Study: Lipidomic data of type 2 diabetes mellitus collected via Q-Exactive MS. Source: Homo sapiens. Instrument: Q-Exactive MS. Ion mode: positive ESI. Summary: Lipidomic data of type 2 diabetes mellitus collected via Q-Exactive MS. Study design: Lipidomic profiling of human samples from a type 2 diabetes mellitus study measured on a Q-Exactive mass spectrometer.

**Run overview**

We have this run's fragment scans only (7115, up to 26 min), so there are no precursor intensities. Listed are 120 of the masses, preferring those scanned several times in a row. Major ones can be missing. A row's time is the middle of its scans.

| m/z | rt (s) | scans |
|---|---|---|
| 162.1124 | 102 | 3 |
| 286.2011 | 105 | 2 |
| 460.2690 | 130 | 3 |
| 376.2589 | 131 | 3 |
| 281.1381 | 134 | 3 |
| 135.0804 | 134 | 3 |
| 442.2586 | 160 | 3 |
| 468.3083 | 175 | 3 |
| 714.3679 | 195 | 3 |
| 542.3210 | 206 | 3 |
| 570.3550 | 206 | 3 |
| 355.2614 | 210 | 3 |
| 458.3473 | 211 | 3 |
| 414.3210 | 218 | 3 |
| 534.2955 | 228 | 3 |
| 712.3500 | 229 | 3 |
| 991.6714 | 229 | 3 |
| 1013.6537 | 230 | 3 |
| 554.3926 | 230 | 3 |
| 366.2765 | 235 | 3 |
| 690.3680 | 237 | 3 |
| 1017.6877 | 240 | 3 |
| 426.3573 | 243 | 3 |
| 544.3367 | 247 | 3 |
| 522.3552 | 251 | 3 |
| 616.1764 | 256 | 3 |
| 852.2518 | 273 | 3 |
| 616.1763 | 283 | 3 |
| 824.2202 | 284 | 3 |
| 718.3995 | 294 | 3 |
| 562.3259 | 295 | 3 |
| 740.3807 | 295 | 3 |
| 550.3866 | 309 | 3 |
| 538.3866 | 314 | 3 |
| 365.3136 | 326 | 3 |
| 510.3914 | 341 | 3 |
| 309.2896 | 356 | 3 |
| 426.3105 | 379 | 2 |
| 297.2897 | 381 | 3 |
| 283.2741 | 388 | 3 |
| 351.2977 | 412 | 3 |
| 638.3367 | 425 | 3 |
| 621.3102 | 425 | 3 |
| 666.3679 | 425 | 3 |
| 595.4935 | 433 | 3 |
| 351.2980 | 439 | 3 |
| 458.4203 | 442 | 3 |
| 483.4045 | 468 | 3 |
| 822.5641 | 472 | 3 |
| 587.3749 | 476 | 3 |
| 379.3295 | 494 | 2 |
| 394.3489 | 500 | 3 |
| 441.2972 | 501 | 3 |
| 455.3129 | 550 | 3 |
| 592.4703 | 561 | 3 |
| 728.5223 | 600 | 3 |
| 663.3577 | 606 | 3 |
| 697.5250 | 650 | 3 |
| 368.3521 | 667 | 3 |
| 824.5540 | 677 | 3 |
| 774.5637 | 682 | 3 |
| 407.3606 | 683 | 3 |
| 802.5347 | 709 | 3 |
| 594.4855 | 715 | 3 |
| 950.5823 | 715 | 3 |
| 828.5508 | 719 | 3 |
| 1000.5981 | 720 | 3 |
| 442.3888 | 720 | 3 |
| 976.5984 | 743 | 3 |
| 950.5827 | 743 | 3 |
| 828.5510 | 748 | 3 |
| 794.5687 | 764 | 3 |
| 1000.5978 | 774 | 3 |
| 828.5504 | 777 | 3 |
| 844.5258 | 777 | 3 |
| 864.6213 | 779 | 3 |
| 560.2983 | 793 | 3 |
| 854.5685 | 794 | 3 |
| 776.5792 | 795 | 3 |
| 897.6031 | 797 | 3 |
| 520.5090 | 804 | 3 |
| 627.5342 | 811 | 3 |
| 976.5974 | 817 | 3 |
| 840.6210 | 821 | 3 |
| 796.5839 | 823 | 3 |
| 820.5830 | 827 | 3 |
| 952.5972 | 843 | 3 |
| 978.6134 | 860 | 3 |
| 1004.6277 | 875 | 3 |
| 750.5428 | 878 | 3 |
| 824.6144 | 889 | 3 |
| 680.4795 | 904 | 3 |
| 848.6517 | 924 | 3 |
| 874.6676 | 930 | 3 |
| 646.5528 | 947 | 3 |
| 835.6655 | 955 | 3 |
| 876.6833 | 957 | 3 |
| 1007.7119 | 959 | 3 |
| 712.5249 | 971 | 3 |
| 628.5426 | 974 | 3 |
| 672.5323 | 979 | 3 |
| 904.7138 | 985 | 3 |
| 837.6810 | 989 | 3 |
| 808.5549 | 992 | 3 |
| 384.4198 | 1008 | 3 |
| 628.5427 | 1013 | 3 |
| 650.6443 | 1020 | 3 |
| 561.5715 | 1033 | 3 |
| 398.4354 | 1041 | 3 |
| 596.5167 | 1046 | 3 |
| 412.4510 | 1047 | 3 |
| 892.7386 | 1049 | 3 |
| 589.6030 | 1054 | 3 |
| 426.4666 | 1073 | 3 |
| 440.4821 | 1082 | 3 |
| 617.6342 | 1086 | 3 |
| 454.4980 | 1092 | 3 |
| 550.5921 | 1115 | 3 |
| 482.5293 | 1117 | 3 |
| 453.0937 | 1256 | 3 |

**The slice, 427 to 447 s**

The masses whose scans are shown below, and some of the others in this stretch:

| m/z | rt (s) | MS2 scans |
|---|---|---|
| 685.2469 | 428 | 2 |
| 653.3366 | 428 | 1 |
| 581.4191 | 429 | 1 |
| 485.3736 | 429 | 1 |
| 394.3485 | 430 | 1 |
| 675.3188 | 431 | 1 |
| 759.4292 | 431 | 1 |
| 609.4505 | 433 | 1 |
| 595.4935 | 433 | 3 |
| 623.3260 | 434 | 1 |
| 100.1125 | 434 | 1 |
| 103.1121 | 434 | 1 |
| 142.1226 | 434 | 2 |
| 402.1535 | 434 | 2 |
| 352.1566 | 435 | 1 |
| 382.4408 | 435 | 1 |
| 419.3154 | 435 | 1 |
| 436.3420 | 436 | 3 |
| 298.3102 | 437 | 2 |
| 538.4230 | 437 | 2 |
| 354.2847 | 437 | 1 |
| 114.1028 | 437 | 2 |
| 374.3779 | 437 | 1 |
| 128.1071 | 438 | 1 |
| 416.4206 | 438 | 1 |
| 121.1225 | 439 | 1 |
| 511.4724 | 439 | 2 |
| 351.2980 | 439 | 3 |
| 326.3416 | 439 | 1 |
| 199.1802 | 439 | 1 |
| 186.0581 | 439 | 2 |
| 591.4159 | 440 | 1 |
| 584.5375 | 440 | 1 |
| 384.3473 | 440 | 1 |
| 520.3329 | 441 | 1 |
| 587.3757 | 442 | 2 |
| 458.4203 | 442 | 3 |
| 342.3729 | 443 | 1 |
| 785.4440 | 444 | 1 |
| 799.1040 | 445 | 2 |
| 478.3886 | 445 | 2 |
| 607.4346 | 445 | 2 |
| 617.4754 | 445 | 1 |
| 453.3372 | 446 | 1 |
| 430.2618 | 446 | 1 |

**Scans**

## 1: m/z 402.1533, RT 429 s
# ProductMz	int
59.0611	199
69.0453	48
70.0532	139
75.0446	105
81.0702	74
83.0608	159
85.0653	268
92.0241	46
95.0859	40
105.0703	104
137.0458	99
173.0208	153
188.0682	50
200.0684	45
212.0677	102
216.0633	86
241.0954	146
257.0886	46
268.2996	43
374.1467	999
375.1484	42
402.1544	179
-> Low-mass fragments fit 137.0458 C5H5N4O+, 105.0703 C8H9+, 85.0653 C5H9O+, 83.0608 C4H7N2+, 75.0446 C3H7O2+.

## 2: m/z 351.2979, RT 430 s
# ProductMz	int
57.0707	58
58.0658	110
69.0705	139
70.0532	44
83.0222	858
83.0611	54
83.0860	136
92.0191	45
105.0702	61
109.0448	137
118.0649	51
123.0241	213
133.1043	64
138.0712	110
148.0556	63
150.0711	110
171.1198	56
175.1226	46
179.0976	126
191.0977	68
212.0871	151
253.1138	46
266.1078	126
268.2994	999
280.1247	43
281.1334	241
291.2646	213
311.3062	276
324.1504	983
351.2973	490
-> Low-mass fragments fit 105.0702 C8H9+, 83.0860 C6H11+, 83.0611 C4H7N2+, 69.0705 C5H9+, 58.0658 C3H8N+.

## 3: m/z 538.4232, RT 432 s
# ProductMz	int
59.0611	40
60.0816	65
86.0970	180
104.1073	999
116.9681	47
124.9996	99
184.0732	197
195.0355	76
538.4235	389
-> Fragments: 184.0732 C5H15NO4P+, 124.9996 C2H6O4P+, 104.1073 C5H14NO+, 86.0970 C5H12N+, 60.0816 C3H10N+. Ion C28H61NO6P+, likely [M+H]+ of C28H60NO6P; structure open. Estimated probability 0.87.

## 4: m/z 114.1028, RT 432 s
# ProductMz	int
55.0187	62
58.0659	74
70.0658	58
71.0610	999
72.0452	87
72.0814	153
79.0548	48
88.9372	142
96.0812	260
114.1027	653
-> Peaks explained: 72.0814 C4H10N+, 71.0610 C3H7N2+, 70.0658 C4H8N+, 58.0659 C3H8N+. Ion C5H12N3+, likely [M+H]+ of C5H11N3; structure open. Estimated probability 0.73.

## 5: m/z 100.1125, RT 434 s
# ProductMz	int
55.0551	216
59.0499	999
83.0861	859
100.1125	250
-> Neutral losses: NH3 to 83.0861, C2H7N to 55.0551. Fragments: 83.0861 C6H11+, 55.0551 C4H7+. Composition C6H14N+; not identified further. Estimated probability 0.97.

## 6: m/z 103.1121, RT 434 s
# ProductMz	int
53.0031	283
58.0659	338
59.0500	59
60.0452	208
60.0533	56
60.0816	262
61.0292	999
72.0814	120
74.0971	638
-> Low-mass fragments fit 74.0971 C4H12N+, 72.0814 C4H10N+.

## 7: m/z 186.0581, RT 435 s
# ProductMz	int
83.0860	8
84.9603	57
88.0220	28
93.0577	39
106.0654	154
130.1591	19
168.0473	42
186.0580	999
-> Neutral losses: H2O to 168.0473. Fragments: 168.0473 C8H10NOS+, 106.0654 C7H8N+. Best ion formula, uncertain: C8H12NO2S+. Estimated probability 0.62.

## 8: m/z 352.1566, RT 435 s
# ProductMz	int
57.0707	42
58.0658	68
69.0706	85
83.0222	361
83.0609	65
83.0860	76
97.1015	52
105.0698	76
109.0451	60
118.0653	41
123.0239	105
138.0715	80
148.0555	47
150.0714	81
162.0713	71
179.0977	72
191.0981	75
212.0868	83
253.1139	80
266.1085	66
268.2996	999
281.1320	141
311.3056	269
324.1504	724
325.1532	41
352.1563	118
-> Low-mass fragments fit 105.0698 C8H9+, 97.1015 C7H13+, 83.0860 C6H11+, 83.0609 C4H7N2+, 69.0706 C5H9+.

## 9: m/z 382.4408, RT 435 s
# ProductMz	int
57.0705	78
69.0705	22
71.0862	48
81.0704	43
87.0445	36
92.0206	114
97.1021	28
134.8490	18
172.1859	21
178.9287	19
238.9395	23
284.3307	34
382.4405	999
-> Fragments: 97.1021 C7H13+, 71.0862 C5H11+, 69.0705 C5H9+, 57.0705 C4H9+. Best ion formula, uncertain: C26H56N+.

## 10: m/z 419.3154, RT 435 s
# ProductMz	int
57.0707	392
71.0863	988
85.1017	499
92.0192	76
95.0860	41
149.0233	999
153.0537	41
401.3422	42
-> Assigned ions: 149.0233 C8H5O3+, 71.0863 C5H11+. Ion C26H43O4+, likely [M+H]+ of C26H42O4; structure open. Estimated probability 0.97. Class: Benzene and substituted derivatives.

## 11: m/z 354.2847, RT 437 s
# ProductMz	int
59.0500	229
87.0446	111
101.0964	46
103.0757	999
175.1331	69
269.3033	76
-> Peaks explained: 103.0757 C5H11O2+, 87.0446 C4H7O2+, 59.0500 C3H7O+. Ion C17H40NO6+, likely [M+NH4]+ of C17H36O6; structure open. Estimated probability 0.94.
Possible structures for C17H36O6 [M+NH4]+ (probability): CCCCOCCOCCOCOCCOCCOCCCC: 42%; not listed: 58%

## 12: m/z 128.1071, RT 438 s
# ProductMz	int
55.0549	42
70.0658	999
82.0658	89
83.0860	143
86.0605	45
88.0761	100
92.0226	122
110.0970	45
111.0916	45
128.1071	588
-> Fragments: 88.0761 C4H10NO+, 83.0860 C6H11+, 82.0658 C5H8N+, 70.0658 C4H8N+. Composition C7H14NO+; not identified further. Estimated probability 0.99.

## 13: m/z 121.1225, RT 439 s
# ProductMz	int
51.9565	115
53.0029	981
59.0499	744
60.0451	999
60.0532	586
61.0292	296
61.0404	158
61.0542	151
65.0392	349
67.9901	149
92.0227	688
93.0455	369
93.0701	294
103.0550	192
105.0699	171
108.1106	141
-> No annotation.

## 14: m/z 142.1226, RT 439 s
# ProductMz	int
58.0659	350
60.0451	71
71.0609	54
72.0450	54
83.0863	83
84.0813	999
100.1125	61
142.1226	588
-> Assigned ions: 84.0813 C5H10N+, 58.0659 C3H8N+. Ion C8H16NO+, likely [M+H]+ of C8H15NO; structure open. Estimated probability 0.72.

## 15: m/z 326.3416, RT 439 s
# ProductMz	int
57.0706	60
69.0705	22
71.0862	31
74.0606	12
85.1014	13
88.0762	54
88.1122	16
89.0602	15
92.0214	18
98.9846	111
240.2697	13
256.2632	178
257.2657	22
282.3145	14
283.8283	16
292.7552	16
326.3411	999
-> Assigned ions: 256.2632 C16H34NO+, 57.0706 C4H9+. [M+H]+ of C21H43NO; a weak lead is N-(3-methylbutyl)hexadecanamide, CCCCCCCCCCCCCCCC(=O)NCCC(C)C or something close to it. Estimated probability 0.51.
Possible structures for C21H43NO [M+H]+ (probability): N-(3-methylbutyl)hexadecanamide, CCCCCCCCCCCCCCCC(=O)NCCC(C)C: 27%; amylamine-C16:0, CCCCCCCCCCCCCCCC(=O)NCCCCC: 5%; CCCCCCCCCCCCCCCC(=O)NCC(C)CC (in silico): 3%; not listed: 65%

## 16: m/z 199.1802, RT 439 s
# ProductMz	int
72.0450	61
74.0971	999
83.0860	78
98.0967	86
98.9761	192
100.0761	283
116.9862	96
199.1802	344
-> Fragment formulas: 100.0761 C5H10NO+, 98.0967 C6H12N+, 83.0860 C6H11+, 74.0971 C4H12N+, 72.0450 C3H6NO+. Ion C11H23N2O+, likely [M+H]+ of C11H22N2O; structure open. Estimated probability 0.97.
Possible structures for C11H22N2O [M+H]+ (probability): 3-cyclohexyl-1,1-diethylurea, CCN(CC)C(=O)NC1CCCCC1: 14%; not listed: 86%

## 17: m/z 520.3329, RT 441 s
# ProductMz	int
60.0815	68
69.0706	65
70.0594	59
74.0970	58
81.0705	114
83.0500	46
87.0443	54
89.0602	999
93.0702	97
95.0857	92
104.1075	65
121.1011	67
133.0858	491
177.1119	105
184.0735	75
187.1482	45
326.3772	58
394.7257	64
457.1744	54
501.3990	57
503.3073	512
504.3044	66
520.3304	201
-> Neutral losses: NH3 to 503.3073. Assigned product ions: 503.3073 C22H47O12+, 89.0602 C4H9O2+. [M+NH4]+ of C22H46O12; a weak lead is undecaethylene glycol, OCCOCCOCCOCCOCCOCCOCCOCCOCCOCCOCCO or something close to it. Estimated probability 0.70.
Possible structures for C22H46O12 [M+NH4]+ (probability): undecaethylene glycol, OCCOCCOCCOCCOCCOCCOCCOCCOCCOCCOCCO: 36%; not listed: 64%

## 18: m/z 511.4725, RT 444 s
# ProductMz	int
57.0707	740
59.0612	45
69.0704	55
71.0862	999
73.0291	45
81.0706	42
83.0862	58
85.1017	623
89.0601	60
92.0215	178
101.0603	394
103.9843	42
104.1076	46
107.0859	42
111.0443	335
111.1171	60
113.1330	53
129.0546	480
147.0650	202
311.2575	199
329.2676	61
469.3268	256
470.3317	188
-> Fragment formulas: 129.0546 C6H9O3+, 85.1017 C6H13+, 71.0862 C5H11+, 57.0707 C4H9+. Composition C32H63O4+; not identified further. Estimated probability 0.99.

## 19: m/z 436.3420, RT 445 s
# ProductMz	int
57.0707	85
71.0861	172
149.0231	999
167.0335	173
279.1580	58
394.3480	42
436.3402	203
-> Assigned product ions: 167.0335 C8H7O4+, 149.0231 C8H5O3+. Ion C26H46NO4+, likely [M+NH4]+ of C26H42O4; structure open. Estimated probability 0.92. Class: Benzene and substituted derivatives.
Possible structures for C26H42O4 [M+NH4]+ (probability): Dinonyl phthalate, CCCCCCCCCOC(=O)c1ccccc1C(=O)OCCCCCCCCC: 11%; Octyl decyl phthalate, CCCCCCCCCCOC(=O)c1ccccc1C(=O)OCCCCCCCC: 5%; 1-O-heptyl 2-O-undecyl benzene-1,2-dicarboxylate, CCCCCCCCCCCOC(=O)c1ccccc1C(=O)OCCCCCCC: 4%; bis(2-ethylheptyl) benzene-1,2-dicarboxylate, CCCCCC(CC)COC(=O)c1ccccc1C(=O)OCC(CC)CCCCC: 3%; not listed: 77%

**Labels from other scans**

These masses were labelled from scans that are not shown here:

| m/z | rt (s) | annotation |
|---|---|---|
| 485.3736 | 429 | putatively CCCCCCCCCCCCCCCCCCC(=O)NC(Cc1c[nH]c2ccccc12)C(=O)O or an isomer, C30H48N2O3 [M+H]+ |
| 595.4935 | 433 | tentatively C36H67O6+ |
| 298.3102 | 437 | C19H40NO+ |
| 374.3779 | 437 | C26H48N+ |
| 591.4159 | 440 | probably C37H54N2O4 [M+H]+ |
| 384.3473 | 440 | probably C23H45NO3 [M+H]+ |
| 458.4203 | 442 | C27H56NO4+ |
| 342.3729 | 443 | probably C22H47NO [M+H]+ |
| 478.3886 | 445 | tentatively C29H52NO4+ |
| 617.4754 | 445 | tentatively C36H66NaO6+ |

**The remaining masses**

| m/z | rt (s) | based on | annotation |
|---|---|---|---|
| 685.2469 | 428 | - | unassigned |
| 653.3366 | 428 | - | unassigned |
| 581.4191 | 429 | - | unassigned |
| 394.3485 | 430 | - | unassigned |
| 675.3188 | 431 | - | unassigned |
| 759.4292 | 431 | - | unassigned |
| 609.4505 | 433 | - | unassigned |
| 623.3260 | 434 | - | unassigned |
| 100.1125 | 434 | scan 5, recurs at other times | C6H14N+ (perhaps background, or a peak's tail) |
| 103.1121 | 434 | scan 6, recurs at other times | unassigned (perhaps background, or a peak's tail) |
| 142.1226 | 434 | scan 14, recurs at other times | probably C8H15NO [M+H]+ (perhaps background, or a peak's tail) |
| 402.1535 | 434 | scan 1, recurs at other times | unassigned (perhaps background, or a peak's tail) |
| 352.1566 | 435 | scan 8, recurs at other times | unassigned (perhaps background, or a peak's tail) |
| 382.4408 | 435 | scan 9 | tentatively C26H56N+ |
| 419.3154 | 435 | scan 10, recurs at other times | probably C26H42O4 [M+H]+ (perhaps background, or a peak's tail) |
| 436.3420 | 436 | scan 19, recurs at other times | probably C26H42O4 [M+NH4]+ (perhaps background, or a peak's tail) |
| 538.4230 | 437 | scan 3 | probably C28H60NO6P [M+H]+ |
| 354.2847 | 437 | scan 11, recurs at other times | probably C17H36O6 [M+NH4]+ (perhaps background, or a peak's tail) |
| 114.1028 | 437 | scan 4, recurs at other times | probably C5H11N3 [M+H]+ (perhaps background, or a peak's tail) |
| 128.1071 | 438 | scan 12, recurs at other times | C7H14NO+ (perhaps background, or a peak's tail) |
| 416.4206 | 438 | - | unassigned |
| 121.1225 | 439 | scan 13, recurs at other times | unassigned (perhaps background, or a peak's tail) |
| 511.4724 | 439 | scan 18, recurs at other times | C32H63O4+ (perhaps background, or a peak's tail) |
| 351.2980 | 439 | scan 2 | unassigned |
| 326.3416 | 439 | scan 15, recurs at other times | tentatively N-(3-methylbutyl)hexadecanamide or an isomer, C21H43NO [M+H]+ (perhaps background, or a peak's tail) |
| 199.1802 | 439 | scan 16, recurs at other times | probably C11H22N2O [M+H]+ (perhaps background, or a peak's tail) |
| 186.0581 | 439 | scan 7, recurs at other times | tentatively C8H12NO2S+ (perhaps background, or a peak's tail) |
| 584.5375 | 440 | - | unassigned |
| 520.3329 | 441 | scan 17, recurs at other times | tentatively undecaethylene glycol or an isomer, C22H46O12 [M+NH4]+, usually a lab contaminant (perhaps background, or a peak's tail) |
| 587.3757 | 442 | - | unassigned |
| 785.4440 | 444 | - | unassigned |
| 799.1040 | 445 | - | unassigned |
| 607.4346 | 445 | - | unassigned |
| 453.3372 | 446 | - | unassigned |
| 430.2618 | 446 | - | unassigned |